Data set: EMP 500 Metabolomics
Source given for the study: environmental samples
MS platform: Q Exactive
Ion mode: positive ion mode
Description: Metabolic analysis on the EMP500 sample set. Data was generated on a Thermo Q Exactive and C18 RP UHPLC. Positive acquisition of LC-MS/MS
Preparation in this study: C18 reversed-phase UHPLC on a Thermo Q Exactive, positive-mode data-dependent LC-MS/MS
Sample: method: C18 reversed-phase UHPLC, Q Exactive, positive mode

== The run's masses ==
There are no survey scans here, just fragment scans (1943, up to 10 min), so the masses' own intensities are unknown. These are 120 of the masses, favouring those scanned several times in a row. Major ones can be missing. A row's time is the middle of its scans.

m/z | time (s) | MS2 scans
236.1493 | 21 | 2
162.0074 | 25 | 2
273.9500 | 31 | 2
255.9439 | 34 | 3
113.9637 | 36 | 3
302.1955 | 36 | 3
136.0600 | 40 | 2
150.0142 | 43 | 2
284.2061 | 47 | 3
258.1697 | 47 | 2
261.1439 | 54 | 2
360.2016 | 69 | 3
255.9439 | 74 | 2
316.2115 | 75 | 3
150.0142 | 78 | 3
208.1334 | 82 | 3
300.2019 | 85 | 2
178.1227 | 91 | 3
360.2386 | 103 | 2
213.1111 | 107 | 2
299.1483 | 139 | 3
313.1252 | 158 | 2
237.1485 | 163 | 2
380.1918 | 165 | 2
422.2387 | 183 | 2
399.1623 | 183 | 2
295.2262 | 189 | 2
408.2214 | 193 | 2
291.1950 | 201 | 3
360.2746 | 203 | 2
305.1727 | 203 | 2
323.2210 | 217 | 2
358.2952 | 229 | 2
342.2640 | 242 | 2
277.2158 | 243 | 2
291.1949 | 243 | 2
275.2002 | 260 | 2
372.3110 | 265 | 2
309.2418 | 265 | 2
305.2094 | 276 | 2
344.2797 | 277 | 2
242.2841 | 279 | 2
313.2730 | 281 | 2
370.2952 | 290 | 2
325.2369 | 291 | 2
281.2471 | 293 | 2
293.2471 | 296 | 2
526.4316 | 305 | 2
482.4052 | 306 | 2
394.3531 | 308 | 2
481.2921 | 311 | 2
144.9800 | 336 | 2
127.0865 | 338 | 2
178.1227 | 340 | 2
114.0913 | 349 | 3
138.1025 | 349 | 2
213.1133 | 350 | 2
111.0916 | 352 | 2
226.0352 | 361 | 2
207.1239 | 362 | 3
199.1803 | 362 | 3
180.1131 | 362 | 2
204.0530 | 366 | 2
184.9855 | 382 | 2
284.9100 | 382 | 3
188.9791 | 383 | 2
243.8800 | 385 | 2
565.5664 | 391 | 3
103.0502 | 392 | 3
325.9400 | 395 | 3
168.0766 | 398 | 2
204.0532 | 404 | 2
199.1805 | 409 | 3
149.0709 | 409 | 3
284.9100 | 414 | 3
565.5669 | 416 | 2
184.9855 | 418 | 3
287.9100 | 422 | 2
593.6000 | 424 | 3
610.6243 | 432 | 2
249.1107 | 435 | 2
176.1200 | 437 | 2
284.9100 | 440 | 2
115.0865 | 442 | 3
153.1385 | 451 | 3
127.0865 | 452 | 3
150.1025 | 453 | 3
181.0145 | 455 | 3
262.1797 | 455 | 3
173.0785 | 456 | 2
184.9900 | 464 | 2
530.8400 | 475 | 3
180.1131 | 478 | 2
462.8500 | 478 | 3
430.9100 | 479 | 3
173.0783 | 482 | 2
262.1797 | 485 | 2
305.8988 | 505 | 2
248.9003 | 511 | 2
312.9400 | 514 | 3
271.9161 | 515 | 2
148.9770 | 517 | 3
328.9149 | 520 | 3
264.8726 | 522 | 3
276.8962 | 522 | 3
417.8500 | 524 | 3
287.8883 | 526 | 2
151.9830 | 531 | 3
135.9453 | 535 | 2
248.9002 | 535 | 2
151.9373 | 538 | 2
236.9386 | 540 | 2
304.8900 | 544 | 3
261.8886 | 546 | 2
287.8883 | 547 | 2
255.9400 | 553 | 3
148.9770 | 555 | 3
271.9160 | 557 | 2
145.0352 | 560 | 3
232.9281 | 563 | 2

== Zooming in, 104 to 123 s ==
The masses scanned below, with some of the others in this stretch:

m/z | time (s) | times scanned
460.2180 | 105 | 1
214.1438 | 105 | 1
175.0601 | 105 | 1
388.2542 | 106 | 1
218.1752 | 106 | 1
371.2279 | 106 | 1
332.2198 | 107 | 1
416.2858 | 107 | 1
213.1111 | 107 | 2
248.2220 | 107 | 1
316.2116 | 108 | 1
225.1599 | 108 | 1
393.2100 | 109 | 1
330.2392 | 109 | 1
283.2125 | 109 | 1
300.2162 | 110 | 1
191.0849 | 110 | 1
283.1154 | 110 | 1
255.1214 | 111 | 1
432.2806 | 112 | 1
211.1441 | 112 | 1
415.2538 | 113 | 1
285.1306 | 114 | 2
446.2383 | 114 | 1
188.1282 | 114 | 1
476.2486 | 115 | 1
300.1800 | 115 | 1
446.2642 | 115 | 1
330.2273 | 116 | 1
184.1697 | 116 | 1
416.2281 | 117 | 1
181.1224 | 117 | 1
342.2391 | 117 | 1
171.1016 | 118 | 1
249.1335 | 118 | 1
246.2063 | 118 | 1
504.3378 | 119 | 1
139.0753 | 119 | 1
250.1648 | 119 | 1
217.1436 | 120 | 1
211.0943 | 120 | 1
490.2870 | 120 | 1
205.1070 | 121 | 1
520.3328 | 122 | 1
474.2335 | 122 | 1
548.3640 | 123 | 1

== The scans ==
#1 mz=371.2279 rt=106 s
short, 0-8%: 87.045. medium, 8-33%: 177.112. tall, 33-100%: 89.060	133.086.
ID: [M+H]+ of C16H34O9, probably Octaethylene glycol, OCCOCCOCCOCCOCCOCCOCCOCCO. Likely class: Organooxygen compounds.
Chance of each structure for C16H34O9 [M+H]+:
Octaethylene glycol, OCCOCCOCCOCCOCCOCCOCCOCCO, p=0.74
not listed, p=0.26
Fragment ions:
177.112 = C8H17O4+ (C8H18O5 lost)
133.086 = C6H13O3+
89.060 = C4H9O2+
87.045 = C4H7O2+

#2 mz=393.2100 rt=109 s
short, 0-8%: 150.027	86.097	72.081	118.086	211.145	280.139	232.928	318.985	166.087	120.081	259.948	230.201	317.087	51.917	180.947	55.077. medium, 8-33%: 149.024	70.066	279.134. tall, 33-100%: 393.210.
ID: Appears at about the same time as scan 1, and together they fit one molecule, C16H34O9, as [M+H]+ there and [M+Na]+ here. From this scan alone: By mass alone: 120.081 C8H10N+, 118.086 C5H12NO2+, 86.097 C5H12N+, 72.081 C4H10N+, 70.066 C4H8N+. Possible markers: 86.097 (leucine or isoleucine immonium), 70.066 (proline immonium). Formula: undetermined. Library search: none.

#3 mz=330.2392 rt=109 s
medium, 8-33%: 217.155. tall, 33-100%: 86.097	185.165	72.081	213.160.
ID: Ion C16H32N3O4+, likely [M+H]+ of C16H31N3O4; structure open. Likely class: Polypeptides.
Chance of each structure for C16H31N3O4 [M+H]+:
Leu-Val-Val, CC(C)CC(N)C(=O)NC(C(=O)NC(C(=O)O)C(C)C)C(C)C, p=0.11
Ile-Val-Val, CCC(C)C(N)C(=O)NC(C(=O)NC(C(=O)O)C(C)C)C(C)C, p=0.05
Val-Ile-Val, CCC(C)C(NC(=O)C(N)C(C)C)C(=O)NC(C(=O)O)C(C)C, p=0.05
Val-Leu-Val, CC(C)CC(NC(=O)C(N)C(C)C)C(=O)NC(C(=O)O)C(C)C, p=0.03
not listed, p=0.76
Fragment ions:
217.155 = C10H21N2O3+ (C6H11NO lost)
213.160 = C11H21N2O2+ (C5H11NO2 lost)
185.165 = C10H21N2O+ (C6H11NO3 lost)
86.097 = C5H12N+
72.081 = C4H10N+

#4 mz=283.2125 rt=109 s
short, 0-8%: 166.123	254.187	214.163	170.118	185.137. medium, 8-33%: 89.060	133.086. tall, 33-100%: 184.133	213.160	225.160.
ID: Best ion formula, uncertain: C14H27N4O2+.
Fragment ions:
254.187 = C13H24N3O2+ (CH3N lost)
225.160 = C12H21N2O2+ (C2H6N2 lost)
213.160 = C11H21N2O2+ (C3H6N2 lost)
184.133 = C10H18NO2+ (C4H9N3 lost)
170.118 = C9H16NO2+ (C5H11N3 lost)
166.123 = C10H16NO+ (C4H11N3O lost)

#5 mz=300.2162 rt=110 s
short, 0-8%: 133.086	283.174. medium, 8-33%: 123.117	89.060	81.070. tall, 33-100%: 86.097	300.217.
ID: Ion C16H30NO4+, likely [M+H]+ of C16H29NO4; structure open.
Chance of each structure for C16H29NO4 [M+H]+:
CCN1C(C)(C)CC(OC(=O)CCC(=O)OC)CC1(C)C, p=0.31
CCN1C(C)(C)CC(OC(=O)CCCC(=O)O)CC1(C)C (in silico), p=0.10
not listed, p=0.59
Fragment ions:
300.217 = C16H30NO4+ (precursor)
123.117 = C9H15+ (C7H15NO4 lost)
86.097 = C5H12N+
81.070 = C6H9+

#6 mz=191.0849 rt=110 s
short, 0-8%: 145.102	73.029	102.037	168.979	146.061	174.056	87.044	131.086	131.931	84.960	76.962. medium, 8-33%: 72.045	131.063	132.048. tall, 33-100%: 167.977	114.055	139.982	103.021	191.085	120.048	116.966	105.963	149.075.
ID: Ion C7H15N2O2S+, likely [M+H]+ of C7H14N2O2S; structure open. Likely class: Carboxylic acids and derivatives.
Chance of each structure for C7H14N2O2S [M+H]+:
S-[2-(3-aminopropanoylamino)ethyl] ethanethioate, CC(=O)SCCNC(=O)CCN, p=0.18
CC(=O)NCCC(=O)SCCN (in silico), p=0.03
not listed, p=0.79
Fragment ions:
191.085 = C7H15N2O2S+ (precursor)
149.075 = C5H13N2OS+ (C2H2O lost)
132.048 = C5H10NOS+ (C2H5NO lost)
131.063 = C5H11N2S+ (C2H4O2 lost)
120.048 = C4H10NOS+ (C3H5NO lost)
114.055 = C5H8NO2+ (C2H7NS lost)
103.021 = C4H7OS+ (C3H8N2O lost)
102.037 = C4H8NS+ (C3H7NO2 lost)
87.044 = C4H7O2+ (C3H8N2S lost)
73.029 = C3H5O2+ (C4H10N2S lost)
72.045 = C3H6NO+ (C4H9NOS lost)

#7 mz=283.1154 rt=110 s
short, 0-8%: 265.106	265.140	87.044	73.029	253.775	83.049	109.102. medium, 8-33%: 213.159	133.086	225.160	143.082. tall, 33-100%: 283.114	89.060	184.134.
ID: Composition C12H20NaO6+; not identified further. This scan alone may not settle the call.

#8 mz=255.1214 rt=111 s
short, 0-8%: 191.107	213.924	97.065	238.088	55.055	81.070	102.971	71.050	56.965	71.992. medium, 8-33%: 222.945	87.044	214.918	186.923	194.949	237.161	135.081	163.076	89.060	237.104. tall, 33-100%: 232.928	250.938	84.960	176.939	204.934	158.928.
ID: Reads as inorganic or metal-containing ion.

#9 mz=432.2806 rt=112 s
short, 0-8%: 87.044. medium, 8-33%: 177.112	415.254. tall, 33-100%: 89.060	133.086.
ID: [M+NH4]+ of C18H38O10, probably Nonaethylene glycol, OCCOCCOCCOCCOCCOCCOCCOCCOCCO. Likely class: Organooxygen compounds.
Chance of each structure for C18H38O10 [M+NH4]+:
Nonaethylene glycol, OCCOCCOCCOCCOCCOCCOCCOCCOCCO, p=0.88
not listed, p=0.12
Fragment ions:
415.254 = C18H39O10+ (NH3 lost)
177.112 = C8H17O4+
133.086 = C6H13O3+
89.060 = C4H9O2+
87.044 = C4H7O2+

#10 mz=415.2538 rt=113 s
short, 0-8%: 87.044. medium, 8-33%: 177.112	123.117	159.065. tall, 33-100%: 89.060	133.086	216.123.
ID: Appears at about the same time as scan 9, and the two masses fit one molecule, C18H38O10, as [M+NH4]+ there and [M+H]+ here. [M+H]+ of C18H38O10, probably Nonaethylene glycol, OCCOCCOCCOCCOCCOCCOCCOCCOCCO.
Chance of each structure for C18H38O10 [M+H]+:
Nonaethylene glycol, OCCOCCOCCOCCOCCOCCOCCOCCOCCO, p=0.86
not listed, p=0.14
Fragment ions:
177.112 = C8H17O4+
159.065 = C7H11O4+
133.086 = C6H13O3+
123.117 = C9H15+
89.060 = C4H9O2+
87.044 = C4H7O2+

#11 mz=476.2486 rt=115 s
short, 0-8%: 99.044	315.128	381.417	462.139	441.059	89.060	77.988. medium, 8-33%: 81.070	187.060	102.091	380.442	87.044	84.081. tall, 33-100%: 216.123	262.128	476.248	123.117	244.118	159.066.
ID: Best ion formula, uncertain: C22H38NO10+. The call may need more than this one scan.
Fragment ions:
476.248 = C22H38NO10+ (precursor)
315.128 = C11H23O10+ (C11H15N lost)
262.128 = C11H20NO6+
244.118 = C11H18NO5+
216.123 = C10H18NO4+
187.060 = C8H11O5+
159.066 = C7H11O4+
123.117 = C9H15+
99.044 = C5H7O2+
89.060 = C4H9O2+
87.044 = C4H7O2+
81.070 = C6H9+

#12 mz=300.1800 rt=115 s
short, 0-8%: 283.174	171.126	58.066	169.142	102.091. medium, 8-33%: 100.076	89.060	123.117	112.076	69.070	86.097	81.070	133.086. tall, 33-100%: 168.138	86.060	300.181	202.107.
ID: Composition C15H26NO5+; not identified further. This scan alone may not settle the call.
Fragment ions:
300.181 = C15H26NO5+ (precursor)
202.107 = C9H16NO4+ (C6H10O lost)
168.138 = C10H18NO+ (C5H8O4 lost)
133.086 = C6H13O3+ (C9H13NO2 lost)
123.117 = C9H15+ (C6H11NO5 lost)
89.060 = C4H9O2+
81.070 = C6H9+
69.070 = C5H9+

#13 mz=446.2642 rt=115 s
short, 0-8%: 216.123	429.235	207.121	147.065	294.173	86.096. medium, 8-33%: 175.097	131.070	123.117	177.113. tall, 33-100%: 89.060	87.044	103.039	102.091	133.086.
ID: Tentative formulas, best first: C24H36N3O5+ 0.80; C20H42NNaO6P+ 0.09. The first would be C24H35N3O5 as [M+H]+. If C24H36N3O5+: assigned product ions: 216.123 C10H18NO4+, 175.097 C8H15O4+, 147.065 C6H11O4+, 131.070 C6H11O3+, 123.117 C9H15+, 103.039 C4H7O3+, 102.091 C5H12NO+, 87.044 C4H7O2+, 86.096 C5H12N+. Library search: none.

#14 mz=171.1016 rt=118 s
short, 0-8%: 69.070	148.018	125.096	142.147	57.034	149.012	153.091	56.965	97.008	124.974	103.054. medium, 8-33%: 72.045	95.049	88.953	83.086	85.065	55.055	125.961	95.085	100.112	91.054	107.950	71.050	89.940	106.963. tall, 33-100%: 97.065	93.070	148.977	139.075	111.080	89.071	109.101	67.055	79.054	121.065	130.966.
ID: Ion C9H15O3+, likely [M+H]+ of C9H14O3; structure open.
Fragment ions:
153.091 = C9H13O2+ (H2O lost)
139.075 = C8H11O2+ (CH4O lost)
125.096 = C8H13O+ (CH2O2 lost)
121.065 = C8H9O+
111.080 = C7H11O+ (C2H4O2 lost)
109.101 = C8H13+ (CH2O3 lost)
103.054 = C8H7+
97.065 = C6H9O+ (C3H6O2 lost)
95.085 = C7H11+ (C2H4O3 lost)
95.049 = C6H7O+ (C3H8O2 lost)
93.070 = C7H9+ (C2H6O3 lost)
91.054 = C7H7+
85.065 = C5H9O+ (C4H6O2 lost)
83.086 = C6H11+ (C3H4O3 lost)
79.054 = C6H7+ (C3H8O3 lost)
71.050 = C4H7O+ (C5H8O2 lost)
69.070 = C5H9+ (C4H6O3 lost)
67.055 = C5H7+ (C4H8O3 lost)
57.034 = C3H5O+ (C6H10O2 lost)
55.055 = C4H7+ (C5H8O3 lost)

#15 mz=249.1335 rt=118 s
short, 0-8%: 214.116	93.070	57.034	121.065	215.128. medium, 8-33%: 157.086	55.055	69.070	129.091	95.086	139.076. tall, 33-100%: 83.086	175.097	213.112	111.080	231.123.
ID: Tentatively the lipid MG 8:1;O2 (C11H20O6, [M+H]+).
Fragment ions:
231.123 = C11H19O5+ (H2O lost)
213.112 = C11H17O4+ (2 H2O lost)
175.097 = C8H15O4+ (C3H6O2 lost)
157.086 = C8H13O3+ (C3H8O3 lost)
139.076 = C8H11O2+
129.091 = C7H13O2+ (C4H8O4 lost)
121.065 = C8H9O+
111.080 = C7H11O+ (C4H10O5 lost)
95.086 = C7H11+ (C4H10O6 lost)
93.070 = C7H9+
83.086 = C6H11+ (C5H10O6 lost)
69.070 = C5H9+ (C6H12O6 lost)
57.034 = C3H5O+ (C8H16O5 lost)
55.055 = C4H7+ (C7H14O6 lost)

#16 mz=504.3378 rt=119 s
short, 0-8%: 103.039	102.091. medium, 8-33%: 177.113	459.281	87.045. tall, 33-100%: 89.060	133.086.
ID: Tentatively CCOCCOCCOCCOCCOCCOCCOCCOCCOCCOCCO (C22H46O11, [M+NH4]+). Likely class: Organooxygen compounds.
Chance of each structure for C22H46O11 [M+NH4]+:
CCOCCOCCOCCOCCOCCOCCOCCOCCOCCOCCO, p=0.63
OCCOCCOCCOCCOCCCCOCCOCCOCCOCCOCCO, p=0.03
not listed, p=0.34
Fragment ions:
459.281 = C20H43O11+ (C2H7N lost)
133.086 = C6H13O3+
103.039 = C4H7O3+
89.060 = C4H9O2+
87.045 = C4H7O2+

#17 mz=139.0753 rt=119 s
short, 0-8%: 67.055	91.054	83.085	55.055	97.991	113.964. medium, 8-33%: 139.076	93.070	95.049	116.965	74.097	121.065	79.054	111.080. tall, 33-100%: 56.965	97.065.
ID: Composition C8H11O2+; not identified further.

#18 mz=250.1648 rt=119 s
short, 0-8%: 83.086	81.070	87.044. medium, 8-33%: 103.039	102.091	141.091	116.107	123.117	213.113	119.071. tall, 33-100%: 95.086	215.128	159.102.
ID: Tentatively the lipid MG 8:1;O (C11H20O5, [M+NH4]+).
Fragment ions:
215.128 = C11H19O4+ (H2O + NH3 lost)
159.102 = C8H15O3+ (C3H9NO2 lost)
141.091 = C8H13O2+
123.117 = C9H15+
119.071 = C5H11O3+ (C6H13NO2 lost)
103.039 = C4H7O3+ (C7H17NO2 lost)
95.086 = C7H11+
87.044 = C4H7O2+ (C7H17NO3 lost)
83.086 = C6H11+ (C5H13NO5 lost)
81.070 = C6H9+

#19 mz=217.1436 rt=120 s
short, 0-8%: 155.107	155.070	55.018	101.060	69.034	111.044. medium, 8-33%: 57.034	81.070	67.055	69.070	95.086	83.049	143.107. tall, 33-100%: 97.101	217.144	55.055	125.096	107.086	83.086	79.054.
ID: Tentatively the lipid MG 8:0;O (C11H22O5, [M+H-H2O]+).
Fragment ions:
217.144 = C11H21O4+ (precursor)
155.107 = C9H15O2+ (C2H6O2 lost)
155.070 = C8H11O3+
143.107 = C8H15O2+ (C3H6O2 lost)
125.096 = C8H13O+ (C3H8O3 lost)
111.044 = C6H7O2+
107.086 = C8H11+
101.060 = C5H9O2+ (C6H12O2 lost)
97.101 = C7H13+ (C4H8O4 lost)
95.086 = C7H11+ (C4H10O4 lost)
83.086 = C6H11+ (C5H10O4 lost)
83.049 = C5H7O+ (C6H14O3 lost)
81.070 = C6H9+ (C5H12O4 lost)
79.054 = C6H7+
69.070 = C5H9+ (C6H12O4 lost)
69.034 = C4H5O+ (C7H16O3 lost)
67.055 = C5H7+ (C6H14O4 lost)
57.034 = C3H5O+ (C8H16O3 lost)
55.055 = C4H7+ (C7H14O4 lost)
55.018 = C3H3O+ (C8H18O3 lost)

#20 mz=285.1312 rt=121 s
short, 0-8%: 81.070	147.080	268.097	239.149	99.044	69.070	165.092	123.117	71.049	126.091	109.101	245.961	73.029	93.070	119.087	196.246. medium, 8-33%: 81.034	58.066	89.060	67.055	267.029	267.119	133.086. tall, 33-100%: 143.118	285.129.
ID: Best ion formula, uncertain: C12H22NaO6+. Another ion of the same compound would help confirm this.

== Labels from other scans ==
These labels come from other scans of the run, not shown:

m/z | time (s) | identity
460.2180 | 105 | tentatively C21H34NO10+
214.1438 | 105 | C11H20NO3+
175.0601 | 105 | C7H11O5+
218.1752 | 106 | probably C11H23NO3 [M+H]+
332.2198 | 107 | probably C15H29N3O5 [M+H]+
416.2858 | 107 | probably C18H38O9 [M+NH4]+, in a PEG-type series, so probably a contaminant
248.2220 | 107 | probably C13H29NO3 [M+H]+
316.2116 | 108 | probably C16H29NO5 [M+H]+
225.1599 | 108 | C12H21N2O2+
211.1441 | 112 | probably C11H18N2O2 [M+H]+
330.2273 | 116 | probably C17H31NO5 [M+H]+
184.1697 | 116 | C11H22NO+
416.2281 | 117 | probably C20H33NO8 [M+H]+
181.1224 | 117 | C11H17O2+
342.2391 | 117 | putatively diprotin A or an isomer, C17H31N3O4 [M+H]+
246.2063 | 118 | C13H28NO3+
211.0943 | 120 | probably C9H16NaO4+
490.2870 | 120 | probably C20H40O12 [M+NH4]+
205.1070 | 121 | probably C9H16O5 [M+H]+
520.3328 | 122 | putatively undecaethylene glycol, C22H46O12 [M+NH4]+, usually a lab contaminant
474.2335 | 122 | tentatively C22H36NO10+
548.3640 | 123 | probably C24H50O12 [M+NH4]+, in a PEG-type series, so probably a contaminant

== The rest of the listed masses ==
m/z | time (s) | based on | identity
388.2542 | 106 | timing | probably [M+NH4]+ of the molecule that gives 371.2279 (likely Octaethylene glycol), usually a lab contaminant
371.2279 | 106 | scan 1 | likely Octaethylene glycol, C16H34O9 [M+H]+, usually a lab contaminant
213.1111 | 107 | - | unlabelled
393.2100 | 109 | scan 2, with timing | probably [M+Na]+ of the molecule that gives 371.2279 (likely Octaethylene glycol), usually a lab contaminant
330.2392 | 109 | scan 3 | probably C16H31N3O4 [M+H]+
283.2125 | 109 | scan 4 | tentatively C14H27N4O2+
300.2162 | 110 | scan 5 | probably C16H29NO4 [M+H]+
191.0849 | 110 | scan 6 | probably C7H14N2O2S [M+H]+
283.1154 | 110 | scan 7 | probably C12H20NaO6+
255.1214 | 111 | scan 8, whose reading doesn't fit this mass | unlabelled
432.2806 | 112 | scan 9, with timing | probably [M+NH4]+ of the molecule that gives 415.2538 (likely Nonaethylene glycol), usually a lab contaminant
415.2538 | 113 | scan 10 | likely Nonaethylene glycol, C18H38O10 [M+H]+, usually a lab contaminant
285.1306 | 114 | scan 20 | tentatively C12H22NaO6+
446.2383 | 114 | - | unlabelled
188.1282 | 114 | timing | probably [M+NH4]+ of the molecule that gives 171.1016 (C9H14O3)
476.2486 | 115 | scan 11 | tentatively C22H38NO10+
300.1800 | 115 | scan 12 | probably C15H26NO5+
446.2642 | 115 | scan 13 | unlabelled
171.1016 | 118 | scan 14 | probably C9H14O3 [M+H]+
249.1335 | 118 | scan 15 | tentatively MG 8:1;O2, C11H20O6 [M+H]+
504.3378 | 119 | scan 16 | tentatively CCOCCOCCOCCOCCOCCOCCOCCOCCOCCOCCO, C22H46O11 [M+NH4]+, usually a lab contaminant
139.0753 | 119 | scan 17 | probably C8H11O2+
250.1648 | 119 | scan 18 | tentatively MG 8:1;O, C11H20O5 [M+NH4]+
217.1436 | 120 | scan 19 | tentatively MG 8:0;O, C11H22O5 [M+H-H2O]+

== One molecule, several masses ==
- At 106 s, 3 masses probably come from one molecule, likely Octaethylene glycol (C16H34O9), usually a lab contaminant: 371.2279 [M+H]+, 393.2100 [M+Na]+ and 388.2542 [M+NH4]+.
- At 113 s, 2 masses probably come from one molecule, likely Nonaethylene glycol (C18H38O10), usually a lab contaminant: 415.2538 [M+H]+ and 432.2806 [M+NH4]+.
- At 118 s, 2 masses probably come from one molecule, C9H14O3: 171.1016 [M+H]+ and 188.1282 [M+NH4]+.